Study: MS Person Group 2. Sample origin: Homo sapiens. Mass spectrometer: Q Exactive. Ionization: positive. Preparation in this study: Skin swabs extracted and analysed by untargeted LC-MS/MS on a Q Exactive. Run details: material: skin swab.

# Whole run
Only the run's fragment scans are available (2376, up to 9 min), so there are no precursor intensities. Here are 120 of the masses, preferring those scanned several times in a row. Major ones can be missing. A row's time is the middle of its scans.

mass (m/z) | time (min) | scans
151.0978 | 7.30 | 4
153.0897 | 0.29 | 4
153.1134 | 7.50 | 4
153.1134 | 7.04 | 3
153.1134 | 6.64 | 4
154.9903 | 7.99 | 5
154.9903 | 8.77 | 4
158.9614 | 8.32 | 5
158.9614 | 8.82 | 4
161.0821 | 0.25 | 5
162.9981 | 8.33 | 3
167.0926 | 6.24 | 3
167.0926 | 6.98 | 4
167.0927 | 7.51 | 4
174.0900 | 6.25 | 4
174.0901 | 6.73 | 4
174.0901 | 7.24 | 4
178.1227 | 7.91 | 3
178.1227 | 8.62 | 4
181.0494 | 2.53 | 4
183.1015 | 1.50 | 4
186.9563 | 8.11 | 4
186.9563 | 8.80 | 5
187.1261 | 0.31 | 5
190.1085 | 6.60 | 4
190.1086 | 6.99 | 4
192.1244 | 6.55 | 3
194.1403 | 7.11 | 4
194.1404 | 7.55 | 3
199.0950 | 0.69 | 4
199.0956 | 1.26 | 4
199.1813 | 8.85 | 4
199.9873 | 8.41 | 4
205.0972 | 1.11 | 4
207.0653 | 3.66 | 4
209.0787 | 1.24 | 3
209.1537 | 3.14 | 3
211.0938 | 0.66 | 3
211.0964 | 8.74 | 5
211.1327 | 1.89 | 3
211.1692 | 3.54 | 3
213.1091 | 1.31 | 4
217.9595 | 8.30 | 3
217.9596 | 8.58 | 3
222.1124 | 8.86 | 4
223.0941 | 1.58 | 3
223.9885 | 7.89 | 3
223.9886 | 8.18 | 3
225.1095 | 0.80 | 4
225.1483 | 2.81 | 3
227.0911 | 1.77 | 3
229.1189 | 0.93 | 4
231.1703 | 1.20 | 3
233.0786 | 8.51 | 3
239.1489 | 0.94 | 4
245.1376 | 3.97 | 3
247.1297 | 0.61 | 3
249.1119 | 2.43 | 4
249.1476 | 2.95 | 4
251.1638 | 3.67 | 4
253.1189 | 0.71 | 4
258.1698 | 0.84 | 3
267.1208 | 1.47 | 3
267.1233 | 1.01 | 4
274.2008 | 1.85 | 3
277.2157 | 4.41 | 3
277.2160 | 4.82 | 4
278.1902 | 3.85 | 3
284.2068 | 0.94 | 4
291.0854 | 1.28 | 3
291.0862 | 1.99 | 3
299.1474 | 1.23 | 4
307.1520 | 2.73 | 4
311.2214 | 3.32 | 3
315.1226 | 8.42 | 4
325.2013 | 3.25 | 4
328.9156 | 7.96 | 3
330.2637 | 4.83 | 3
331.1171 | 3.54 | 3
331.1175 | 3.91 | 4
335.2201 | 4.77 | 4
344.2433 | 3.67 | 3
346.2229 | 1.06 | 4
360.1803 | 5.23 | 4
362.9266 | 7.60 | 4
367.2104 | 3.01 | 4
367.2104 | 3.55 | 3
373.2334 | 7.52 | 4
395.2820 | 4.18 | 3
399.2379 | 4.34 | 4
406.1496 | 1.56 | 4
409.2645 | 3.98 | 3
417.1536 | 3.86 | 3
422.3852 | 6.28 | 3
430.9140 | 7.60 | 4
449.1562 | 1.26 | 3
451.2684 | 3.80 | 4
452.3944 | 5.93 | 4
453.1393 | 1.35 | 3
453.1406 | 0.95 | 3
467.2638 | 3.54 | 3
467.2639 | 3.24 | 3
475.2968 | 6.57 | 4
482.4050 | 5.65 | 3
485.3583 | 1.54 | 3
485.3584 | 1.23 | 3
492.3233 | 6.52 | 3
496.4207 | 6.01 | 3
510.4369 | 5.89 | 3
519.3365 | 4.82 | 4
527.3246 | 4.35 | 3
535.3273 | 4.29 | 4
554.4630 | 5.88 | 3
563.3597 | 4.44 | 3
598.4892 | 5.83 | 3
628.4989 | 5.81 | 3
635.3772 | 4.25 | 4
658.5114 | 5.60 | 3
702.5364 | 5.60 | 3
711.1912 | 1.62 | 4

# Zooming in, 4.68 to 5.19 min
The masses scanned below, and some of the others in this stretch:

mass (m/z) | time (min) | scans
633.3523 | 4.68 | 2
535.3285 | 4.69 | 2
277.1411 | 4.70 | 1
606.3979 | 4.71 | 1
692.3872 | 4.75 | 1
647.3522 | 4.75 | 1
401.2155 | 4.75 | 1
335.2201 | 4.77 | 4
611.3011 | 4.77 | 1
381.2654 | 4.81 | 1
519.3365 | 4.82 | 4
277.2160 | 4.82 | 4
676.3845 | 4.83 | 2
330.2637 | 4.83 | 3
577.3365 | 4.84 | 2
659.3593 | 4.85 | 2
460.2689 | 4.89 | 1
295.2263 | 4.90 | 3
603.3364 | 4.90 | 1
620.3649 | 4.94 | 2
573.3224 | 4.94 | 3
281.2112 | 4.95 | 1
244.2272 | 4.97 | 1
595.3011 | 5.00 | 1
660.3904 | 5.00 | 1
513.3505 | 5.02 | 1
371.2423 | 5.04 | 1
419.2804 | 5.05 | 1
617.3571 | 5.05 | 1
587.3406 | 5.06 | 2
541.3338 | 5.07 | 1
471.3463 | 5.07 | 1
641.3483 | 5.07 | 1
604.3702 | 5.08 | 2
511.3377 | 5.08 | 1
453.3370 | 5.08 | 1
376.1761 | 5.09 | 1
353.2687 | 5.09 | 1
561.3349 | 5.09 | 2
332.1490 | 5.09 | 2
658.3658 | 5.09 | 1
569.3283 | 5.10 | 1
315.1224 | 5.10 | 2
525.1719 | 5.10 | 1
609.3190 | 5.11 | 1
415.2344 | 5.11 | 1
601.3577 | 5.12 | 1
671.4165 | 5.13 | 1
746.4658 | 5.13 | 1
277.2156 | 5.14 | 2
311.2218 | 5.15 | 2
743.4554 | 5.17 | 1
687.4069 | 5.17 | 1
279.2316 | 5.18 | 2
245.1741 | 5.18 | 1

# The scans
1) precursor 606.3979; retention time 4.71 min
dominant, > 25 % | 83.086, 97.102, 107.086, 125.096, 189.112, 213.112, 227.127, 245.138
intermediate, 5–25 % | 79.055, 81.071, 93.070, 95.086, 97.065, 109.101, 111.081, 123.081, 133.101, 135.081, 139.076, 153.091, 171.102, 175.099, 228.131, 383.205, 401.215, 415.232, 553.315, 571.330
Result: Small ions: 171.102 C9H15O3+, 133.101 C10H13+, 111.081 C7H11O+, 109.101 C8H13+, 107.086 C8H11+, 97.102 C7H13+, 97.065 C6H9O+, 95.086 C7H11+, 93.070 C7H9+, 83.086 C6H11+, 81.071 C6H9+, 79.055 C6H7+. Candidate ion formulas, none certain: C34H56NO8+ 0.21.

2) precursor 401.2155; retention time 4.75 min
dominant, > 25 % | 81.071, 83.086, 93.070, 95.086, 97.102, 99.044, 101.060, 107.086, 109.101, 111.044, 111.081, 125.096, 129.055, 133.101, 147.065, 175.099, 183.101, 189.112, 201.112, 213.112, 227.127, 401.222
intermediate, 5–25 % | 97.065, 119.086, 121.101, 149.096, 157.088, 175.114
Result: Possibly a dimer of the ion at 201.112. Small ions: 149.096 C10H13O+, 133.101 C10H13+, 129.055 C6H9O3+, 119.086 C9H11+, 111.081 C7H11O+, 111.044 C6H7O2+, 109.101 C8H13+, 107.086 C8H11+, 101.060 C5H9O2+, 99.044 C5H7O2+, 97.102 C7H13+, 97.065 C6H9O+, 95.086 C7H11+, 93.070 C7H9+, 83.086 C6H11+, 81.071 C6H9+. Candidate ion formulas, none certain: C20H33O8+ 0.27.

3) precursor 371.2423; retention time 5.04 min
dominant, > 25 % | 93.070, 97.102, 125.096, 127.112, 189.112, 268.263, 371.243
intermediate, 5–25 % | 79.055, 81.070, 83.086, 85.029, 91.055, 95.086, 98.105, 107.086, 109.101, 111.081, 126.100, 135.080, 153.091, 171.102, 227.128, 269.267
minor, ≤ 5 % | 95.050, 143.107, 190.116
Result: Likely formula C20H34O6 ([M+H]+, ion C20H35O6+).
Peak formulas, by exact mass:
  79.055 C6H7+
  81.070 C6H9+
  83.086 C6H11+
  85.029 C4H5O2+
  91.055 C7H7+
  93.070 C7H9+
  95.050 C6H7O+
  95.086 C7H11+
  97.102 C7H13+
  107.086 C8H11+
  109.101 C8H13+
  111.081 C7H11O+
  127.112 C8H15O+
  143.107 C8H15O2+
  153.091 C9H13O2+
  171.102 C9H15O3+
  189.112 C9H17O4+
  227.128 C12H19O4+
  371.243 precursor

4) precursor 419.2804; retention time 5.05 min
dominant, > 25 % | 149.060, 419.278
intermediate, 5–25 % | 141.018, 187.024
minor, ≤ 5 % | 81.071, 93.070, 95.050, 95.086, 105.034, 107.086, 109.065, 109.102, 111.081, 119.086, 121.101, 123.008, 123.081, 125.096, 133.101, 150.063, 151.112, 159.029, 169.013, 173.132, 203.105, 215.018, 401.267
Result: Candidate ion formulas, none certain: C25H39O5+ 0.82. Assuming C25H39O5+: assigned product ions: 401.267 C25H37O4+, 173.132 C13H17+, 169.013 C7H5O5+, 159.029 C6H7O5+, 151.112 C10H15O+, 149.060 C9H9O2+, 141.018 C6H5O4+, 133.101 C10H13+, 119.086 C9H11+, 111.081 C7H11O+, 109.102 C8H13+, 109.065 C7H9O+, 107.086 C8H11+, 105.034 C7H5O+, 95.086 C7H11+, 95.050 C6H7O+, 93.070 C7H9+, 81.071 C6H9+.

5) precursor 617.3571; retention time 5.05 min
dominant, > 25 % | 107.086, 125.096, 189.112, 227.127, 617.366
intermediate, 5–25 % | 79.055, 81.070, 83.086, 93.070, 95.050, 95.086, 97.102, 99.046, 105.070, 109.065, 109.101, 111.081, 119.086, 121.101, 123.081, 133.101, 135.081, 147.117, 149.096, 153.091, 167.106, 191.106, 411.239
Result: Small ions: 149.096 C10H13O+, 147.117 C11H15+, 133.101 C10H13+, 119.086 C9H11+, 111.081 C7H11O+, 109.101 C8H13+, 109.065 C7H9O+, 107.086 C8H11+, 105.070 C8H9+, 97.102 C7H13+, 95.086 C7H11+, 95.050 C6H7O+, 93.070 C7H9+, 83.086 C6H11+, 81.070 C6H9+, 79.055 C6H7+.

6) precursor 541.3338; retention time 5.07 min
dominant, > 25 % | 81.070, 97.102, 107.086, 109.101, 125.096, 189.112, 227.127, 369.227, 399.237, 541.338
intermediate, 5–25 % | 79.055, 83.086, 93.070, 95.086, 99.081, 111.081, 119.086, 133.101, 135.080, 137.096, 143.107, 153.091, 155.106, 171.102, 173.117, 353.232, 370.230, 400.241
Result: Small ions: 173.117 C9H17O3+, 133.101 C10H13+, 119.086 C9H11+, 111.081 C7H11O+, 109.101 C8H13+, 107.086 C8H11+, 99.081 C6H11O+, 97.102 C7H13+, 95.086 C7H11+, 93.070 C7H9+, 83.086 C6H11+, 81.070 C6H9+, 79.055 C6H7+. Candidate ion formulas, none certain: C27H50NaO9+ 0.38.

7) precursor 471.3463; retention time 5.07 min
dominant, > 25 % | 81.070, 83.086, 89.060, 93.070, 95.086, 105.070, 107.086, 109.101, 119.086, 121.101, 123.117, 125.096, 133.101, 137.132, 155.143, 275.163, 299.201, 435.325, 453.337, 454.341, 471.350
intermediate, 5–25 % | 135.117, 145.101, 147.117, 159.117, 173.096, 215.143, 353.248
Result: Likely formula C30H46O4 ([M+H]+, ion C30H47O4+).
Peak formulas, by exact mass:
  81.070 C6H9+
  83.086 C6H11+
  93.070 C7H9+
  95.086 C7H11+
  105.070 C8H9+
  107.086 C8H11+
  109.101 C8H13+
  119.086 C9H11+
  123.117 C9H15+
  133.101 C10H13+
  135.117 C10H15+
  137.132 C10H17+
  145.101 C11H13+
  147.117 C11H15+
  155.143 C10H19O+
  159.117 C12H15+
  173.096 C12H13O+
  215.143 C15H19O+
  275.163 C17H23O3+
  299.201 C20H27O2+
  353.248 C24H33O2+
  435.325 C30H43O2+ loss of 2 H2O
  453.337 C30H45O3+ loss of H2O
  471.350 precursor
Structure candidates for C30H46O4 [M+H]+, most likely first:
  11% CC(C)C(=O)CCC(C)C1CCC2(C)C3=C(C(=O)CC12C)C1(C)CCC(O)C(C)(C)C1CC3=O
  4% 11-Keto-beta-boswellic acid, CC1CCC2(C)CCC3(C)C(=CC(=O)C4C5(C)CCC(O)C(C)(C(=O)O)C5CCC43C)C2C1C
  85% something else

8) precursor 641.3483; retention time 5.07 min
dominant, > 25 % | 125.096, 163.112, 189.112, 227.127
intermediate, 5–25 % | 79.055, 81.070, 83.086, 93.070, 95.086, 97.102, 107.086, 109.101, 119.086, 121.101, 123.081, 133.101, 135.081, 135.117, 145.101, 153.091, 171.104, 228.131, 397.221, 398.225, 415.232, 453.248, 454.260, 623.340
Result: Neutral losses: H2O to 623.340. Small ions: 145.101 C11H13+, 135.117 C10H15+, 133.101 C10H13+, 119.086 C9H11+, 109.101 C8H13+, 107.086 C8H11+, 97.102 C7H13+, 95.086 C7H11+, 93.070 C7H9+, 83.086 C6H11+, 81.070 C6H9+, 79.055 C6H7+.

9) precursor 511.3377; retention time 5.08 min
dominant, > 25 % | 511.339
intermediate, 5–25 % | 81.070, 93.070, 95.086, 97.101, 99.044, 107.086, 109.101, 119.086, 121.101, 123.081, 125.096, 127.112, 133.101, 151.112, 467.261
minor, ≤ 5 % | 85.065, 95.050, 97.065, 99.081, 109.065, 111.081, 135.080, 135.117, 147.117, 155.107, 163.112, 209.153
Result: Best ion formula, uncertain: C30H48NaO5+.
Peak formulas, by exact mass:
  81.070 C6H9+
  85.065 C5H9O+
  93.070 C7H9+
  95.050 C6H7O+
  95.086 C7H11+
  97.065 C6H9O+
  97.101 C7H13+
  99.044 C5H7O2+
  99.081 C6H11O+
  107.086 C8H11+
  109.065 C7H9O+
  109.101 C8H13+
  111.081 C7H11O+
  119.086 C9H11+
  127.112 C8H15O+
  133.101 C10H13+
  135.117 C10H15+
  147.117 C11H15+
  151.112 C10H15O+
  155.107 C9H15O2+
  163.112 C11H15O+
  209.153 C13H21O2+
  511.339 precursor

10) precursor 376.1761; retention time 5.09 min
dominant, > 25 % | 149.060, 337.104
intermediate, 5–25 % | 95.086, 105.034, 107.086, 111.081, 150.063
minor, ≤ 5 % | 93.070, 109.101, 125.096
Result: Likely Triethylene glycol dibenzoate, O=C(OCCOCCOCCOC(=O)c1ccccc1)c1ccccc1 (C20H22O6, [M+NH4]+).
Peak formulas, by exact mass:
  93.070 C7H9+
  95.086 C7H11+
  105.034 C7H5O+ benzoyl
  107.086 C8H11+
  109.101 C8H13+
  111.081 C7H11O+
  149.060 C9H9O2+ (piece *CCOC(=O)c1ccccc1)
Structure candidates for C20H22O6 [M+NH4]+, most likely first:
  86% Triethylene glycol dibenzoate, O=C(OCCOCCOCCOC(=O)c1ccccc1)c1ccccc1
  14% something else

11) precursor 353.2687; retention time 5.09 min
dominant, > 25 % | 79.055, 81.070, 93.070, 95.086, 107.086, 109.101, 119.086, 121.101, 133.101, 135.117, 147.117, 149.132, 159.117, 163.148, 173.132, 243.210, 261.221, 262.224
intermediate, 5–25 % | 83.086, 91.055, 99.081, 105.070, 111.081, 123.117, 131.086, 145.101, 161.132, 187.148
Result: A weak lead: MG 18:3, C21H36O4, [M+H]+.
Peak formulas, by exact mass:
  79.055 C6H7+
  81.070 C6H9+
  83.086 C6H11+
  91.055 C7H7+
  93.070 C7H9+
  95.086 C7H11+
  99.081 C6H11O+
  105.070 C8H9+
  107.086 C8H11+
  109.101 C8H13+
  111.081 C7H11O+
  119.086 C9H11+
  123.117 C9H15+
  131.086 C10H11+
  133.101 C10H13+
  135.117 C10H15+
  145.101 C11H13+
  147.117 C11H15+
  149.132 C11H17+
  159.117 C12H15+
  161.132 C12H17+
  163.148 C12H19+
  173.132 C13H17+
  187.148 C14H19+
  243.210 C18H27+
  261.221 C18H29O+ loss of C3H8O3

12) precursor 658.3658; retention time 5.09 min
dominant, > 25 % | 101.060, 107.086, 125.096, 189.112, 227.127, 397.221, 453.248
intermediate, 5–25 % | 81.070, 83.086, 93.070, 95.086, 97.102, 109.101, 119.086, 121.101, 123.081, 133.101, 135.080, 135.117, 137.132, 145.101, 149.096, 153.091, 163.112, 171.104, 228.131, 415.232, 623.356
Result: Small ions: 149.096 C10H13O+, 145.101 C11H13+, 137.132 C10H17+, 135.117 C10H15+, 133.101 C10H13+, 119.086 C9H11+, 109.101 C8H13+, 107.086 C8H11+, 101.060 C5H9O2+, 97.102 C7H13+, 95.086 C7H11+, 93.070 C7H9+, 83.086 C6H11+, 81.070 C6H9+.

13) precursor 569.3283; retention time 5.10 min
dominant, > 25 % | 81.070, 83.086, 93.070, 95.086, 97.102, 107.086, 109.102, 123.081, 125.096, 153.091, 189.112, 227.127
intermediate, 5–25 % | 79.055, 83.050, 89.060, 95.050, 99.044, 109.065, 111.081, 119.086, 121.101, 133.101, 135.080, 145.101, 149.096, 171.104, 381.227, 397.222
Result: Best ion formula, uncertain: C28H50NaO10+. The call may need more than this one scan.
Peak formulas, by exact mass:
  79.055 C6H7+
  81.070 C6H9+
  83.050 C5H7O+
  83.086 C6H11+
  89.060 C4H9O2+
  93.070 C7H9+
  95.050 C6H7O+
  95.086 C7H11+
  97.102 C7H13+
  99.044 C5H7O2+
  107.086 C8H11+
  109.065 C7H9O+
  109.102 C8H13+
  111.081 C7H11O+
  119.086 C9H11+
  133.101 C10H13+
  145.101 C11H13+
  149.096 C10H13O+
  153.091 C9H13O2+
  189.112 C9H17O4+
  227.127 C12H19O4+
  381.227 C21H33O6+
  397.222 C21H33O7+

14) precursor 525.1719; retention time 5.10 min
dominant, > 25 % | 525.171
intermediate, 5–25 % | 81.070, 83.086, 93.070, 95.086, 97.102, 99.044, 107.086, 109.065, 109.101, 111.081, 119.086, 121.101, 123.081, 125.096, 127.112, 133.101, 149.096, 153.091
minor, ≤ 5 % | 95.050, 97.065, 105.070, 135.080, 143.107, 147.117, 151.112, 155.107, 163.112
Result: Candidate ion formulas, none certain: C23H29N2O12+ 0.64. Assuming C23H29N2O12+: assigned product ions: 163.112 C11H15O+, 155.107 C9H15O2+, 153.091 C9H13O2+, 151.112 C10H15O+, 149.096 C10H13O+, 147.117 C11H15+, 143.107 C8H15O2+, 133.101 C10H13+, 127.112 C8H15O+, 119.086 C9H11+, 111.081 C7H11O+, 109.101 C8H13+, 109.065 C7H9O+, 107.086 C8H11+, 105.070 C8H9+, 99.044 C5H7O2+, 97.102 C7H13+, 97.065 C6H9O+, 95.086 C7H11+, 95.050 C6H7O+, 93.070 C7H9+, 83.086 C6H11+, 81.070 C6H9+. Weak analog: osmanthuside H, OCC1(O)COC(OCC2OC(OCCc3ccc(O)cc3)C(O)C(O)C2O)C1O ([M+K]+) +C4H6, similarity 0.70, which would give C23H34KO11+.

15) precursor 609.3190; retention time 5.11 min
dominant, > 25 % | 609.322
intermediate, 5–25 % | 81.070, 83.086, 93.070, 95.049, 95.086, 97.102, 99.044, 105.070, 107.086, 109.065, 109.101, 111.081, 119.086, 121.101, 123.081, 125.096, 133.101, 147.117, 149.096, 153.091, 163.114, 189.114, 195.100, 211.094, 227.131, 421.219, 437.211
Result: Small ions: 147.117 C11H15+, 133.101 C10H13+, 119.086 C9H11+, 111.081 C7H11O+, 109.101 C8H13+, 109.065 C7H9O+, 107.086 C8H11+, 105.070 C8H9+, 99.044 C5H7O2+, 97.102 C7H13+, 95.086 C7H11+, 95.049 C6H7O+, 93.070 C7H9+, 83.086 C6H11+, 81.070 C6H9+.

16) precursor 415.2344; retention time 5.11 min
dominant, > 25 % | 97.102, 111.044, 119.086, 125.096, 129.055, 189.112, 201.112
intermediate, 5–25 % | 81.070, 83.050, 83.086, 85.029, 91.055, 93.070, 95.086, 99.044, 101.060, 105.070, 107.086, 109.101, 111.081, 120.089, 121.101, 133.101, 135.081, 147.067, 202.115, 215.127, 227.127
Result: Small ions: 133.101 C10H13+, 129.055 C6H9O3+, 119.086 C9H11+, 111.081 C7H11O+, 111.044 C6H7O2+, 109.101 C8H13+, 107.086 C8H11+, 105.070 C8H9+, 101.060 C5H9O2+, 99.044 C5H7O2+, 97.102 C7H13+, 95.086 C7H11+, 93.070 C7H9+, 91.055 C7H7+, 85.029 C4H5O2+, 83.086 C6H11+, 83.050 C5H7O+, 81.070 C6H9+. Candidate ion formulas, none certain: C22H31N4O4+ 0.27; C21H35O8+ 0.09.

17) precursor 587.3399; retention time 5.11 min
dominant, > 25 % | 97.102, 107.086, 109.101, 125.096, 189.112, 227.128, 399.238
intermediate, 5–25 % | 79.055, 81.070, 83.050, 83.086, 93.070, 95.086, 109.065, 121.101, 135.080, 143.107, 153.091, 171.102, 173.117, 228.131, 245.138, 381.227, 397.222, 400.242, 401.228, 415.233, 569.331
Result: Best ion formula, uncertain: C30H51O11+.
Peak formulas, by exact mass:
  79.055 C6H7+
  81.070 C6H9+
  83.050 C5H7O+
  83.086 C6H11+
  93.070 C7H9+
  95.086 C7H11+
  97.102 C7H13+
  107.086 C8H11+
  109.065 C7H9O+
  109.101 C8H13+
  143.107 C8H15O2+
  153.091 C9H13O2+
  171.102 C9H15O3+
  173.117 C9H17O3+
  189.112 C9H17O4+
  227.128 C12H19O4+
  245.138 C12H21O5+
  381.227 C21H33O6+
  397.222 C21H33O7+
  399.238 C21H35O7+
  415.233 C21H35O8+
  569.331 C30H49O10+ loss of H2O

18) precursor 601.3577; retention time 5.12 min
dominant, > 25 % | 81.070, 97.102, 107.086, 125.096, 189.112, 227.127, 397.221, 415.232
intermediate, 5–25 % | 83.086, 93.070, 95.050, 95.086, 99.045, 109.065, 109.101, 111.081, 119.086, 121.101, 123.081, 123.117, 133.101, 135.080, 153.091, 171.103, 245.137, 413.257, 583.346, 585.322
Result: Best ion formula, uncertain: C31H53O11+. Another ion of the same compound would help confirm this.
Peak formulas, by exact mass:
  81.070 C6H9+
  83.086 C6H11+
  93.070 C7H9+
  95.050 C6H7O+
  95.086 C7H11+
  97.102 C7H13+
  99.045 C5H7O2+
  107.086 C8H11+
  109.065 C7H9O+
  109.101 C8H13+
  111.081 C7H11O+
  119.086 C9H11+
  123.117 C9H15+
  133.101 C10H13+
  153.091 C9H13O2+
  189.112 C9H17O4+
  227.127 C12H19O4+
  245.137 C12H21O5+
  397.221 C21H33O7+
  415.232 C21H35O8+
  583.346 C31H51O10+ loss of H2O

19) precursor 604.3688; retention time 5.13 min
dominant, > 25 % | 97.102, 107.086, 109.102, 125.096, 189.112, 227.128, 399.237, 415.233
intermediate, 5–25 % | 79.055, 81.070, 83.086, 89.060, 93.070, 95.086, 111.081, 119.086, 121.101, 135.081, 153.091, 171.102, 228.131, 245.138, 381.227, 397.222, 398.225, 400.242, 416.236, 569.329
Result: Best ion formula, uncertain: C30H54NO11+.
Peak formulas, by exact mass:
  79.055 C6H7+
  81.070 C6H9+
  83.086 C6H11+
  89.060 C4H9O2+
  93.070 C7H9+
  95.086 C7H11+
  97.102 C7H13+
  107.086 C8H11+
  109.102 C8H13+
  111.081 C7H11O+
  119.086 C9H11+
  153.091 C9H13O2+
  171.102 C9H15O3+
  189.112 C9H17O4+
  227.128 C12H19O4+
  245.138 C12H21O5+
  381.227 C21H33O6+
  397.222 C21H33O7+
  399.237 C21H35O7+
  415.233 C21H35O8+

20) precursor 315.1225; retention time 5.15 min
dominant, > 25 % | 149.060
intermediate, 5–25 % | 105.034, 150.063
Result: [M+H]+ of C18H18O5; probably Diethylene glycol dibenzoate, O=C(OCCOCCOC(=O)c1ccccc1)c1ccccc1 or a near isomer.
Peak formulas, by exact mass:
  105.034 C7H5O+
  149.060 C9H9O2+
Structure candidates for C18H18O5 [M+H]+, most likely first:
  42% Diethylene glycol dibenzoate, O=C(OCCOCCOC(=O)c1ccccc1)c1ccccc1
  58% something else

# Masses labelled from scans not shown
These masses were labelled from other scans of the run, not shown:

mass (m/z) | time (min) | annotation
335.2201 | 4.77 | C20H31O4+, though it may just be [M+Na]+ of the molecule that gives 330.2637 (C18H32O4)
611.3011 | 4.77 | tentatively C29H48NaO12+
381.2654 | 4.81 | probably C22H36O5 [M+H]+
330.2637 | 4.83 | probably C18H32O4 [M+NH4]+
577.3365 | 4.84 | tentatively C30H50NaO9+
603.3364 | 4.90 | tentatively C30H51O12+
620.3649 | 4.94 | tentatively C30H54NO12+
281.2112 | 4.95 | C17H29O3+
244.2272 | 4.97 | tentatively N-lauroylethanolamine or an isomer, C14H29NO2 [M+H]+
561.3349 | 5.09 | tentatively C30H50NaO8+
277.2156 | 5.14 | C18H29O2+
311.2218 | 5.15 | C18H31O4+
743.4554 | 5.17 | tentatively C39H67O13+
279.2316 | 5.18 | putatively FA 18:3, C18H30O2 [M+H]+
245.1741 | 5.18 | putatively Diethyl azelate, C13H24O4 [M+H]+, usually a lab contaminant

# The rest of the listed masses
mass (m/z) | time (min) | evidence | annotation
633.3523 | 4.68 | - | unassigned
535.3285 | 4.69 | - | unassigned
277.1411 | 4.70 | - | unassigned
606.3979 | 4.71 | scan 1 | unassigned
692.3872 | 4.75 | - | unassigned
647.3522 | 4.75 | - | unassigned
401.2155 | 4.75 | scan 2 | unassigned
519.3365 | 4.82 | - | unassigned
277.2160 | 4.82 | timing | probably [M+H-2H2O]+ of the molecule that gives 330.2637 (C18H32O4)
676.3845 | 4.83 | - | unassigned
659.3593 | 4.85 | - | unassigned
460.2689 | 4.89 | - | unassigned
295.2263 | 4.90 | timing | probably [M+H-H2O]+ of the molecule that gives 330.2637 (C18H32O4)
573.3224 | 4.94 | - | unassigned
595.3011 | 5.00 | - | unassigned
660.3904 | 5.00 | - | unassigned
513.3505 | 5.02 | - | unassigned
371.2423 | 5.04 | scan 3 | probably C20H34O6 [M+H]+
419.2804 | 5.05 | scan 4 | unassigned
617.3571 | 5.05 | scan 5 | unassigned
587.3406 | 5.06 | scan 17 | tentatively C30H51O11+
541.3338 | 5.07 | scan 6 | unassigned
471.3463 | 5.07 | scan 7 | probably C30H46O4 [M+H]+
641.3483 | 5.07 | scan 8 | unassigned
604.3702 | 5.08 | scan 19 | tentatively C30H54NO11+
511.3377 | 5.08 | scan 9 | tentatively C30H48NaO5+
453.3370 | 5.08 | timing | probably [M+H-H2O]+ of the molecule that gives 471.3463 (C30H46O4)
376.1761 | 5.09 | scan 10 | likely Triethylene glycol dibenzoate, C20H22O6 [M+NH4]+, usually a lab contaminant
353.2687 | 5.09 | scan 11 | tentatively MG 18:3, C21H36O4 [M+H]+
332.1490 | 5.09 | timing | probably [M+NH4]+ of the molecule that gives 315.1224 (likely Diethylene glycol dibenzoate or an isomer), usually a lab contaminant
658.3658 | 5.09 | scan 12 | unassigned
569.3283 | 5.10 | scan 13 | tentatively C28H50NaO10+
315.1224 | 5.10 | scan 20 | likely Diethylene glycol dibenzoate or an isomer, C18H18O5 [M+H]+, usually a lab contaminant
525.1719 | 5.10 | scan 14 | unassigned
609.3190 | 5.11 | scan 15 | unassigned
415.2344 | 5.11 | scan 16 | unassigned
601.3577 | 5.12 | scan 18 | tentatively C31H53O11+
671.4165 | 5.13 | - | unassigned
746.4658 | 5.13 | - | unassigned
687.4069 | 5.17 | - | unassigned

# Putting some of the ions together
- At 4.83 min, 3 masses probably come from one molecule, C18H32O4: 330.2637 [M+NH4]+, 295.2263 [M+H-H2O]+ and 277.2160 [M+H-2H2O]+.
- At 5.07 min, 2 masses probably come from one molecule, C30H46O4: 471.3463 [M+H]+ and 453.3370 [M+H-H2O]+.
- At 5.10 min, 2 masses probably come from one molecule, likely Diethylene glycol dibenzoate or an isomer (C18H18O5), usually a lab contaminant: 315.1224 [M+H]+ and 332.1490 [M+NH4]+.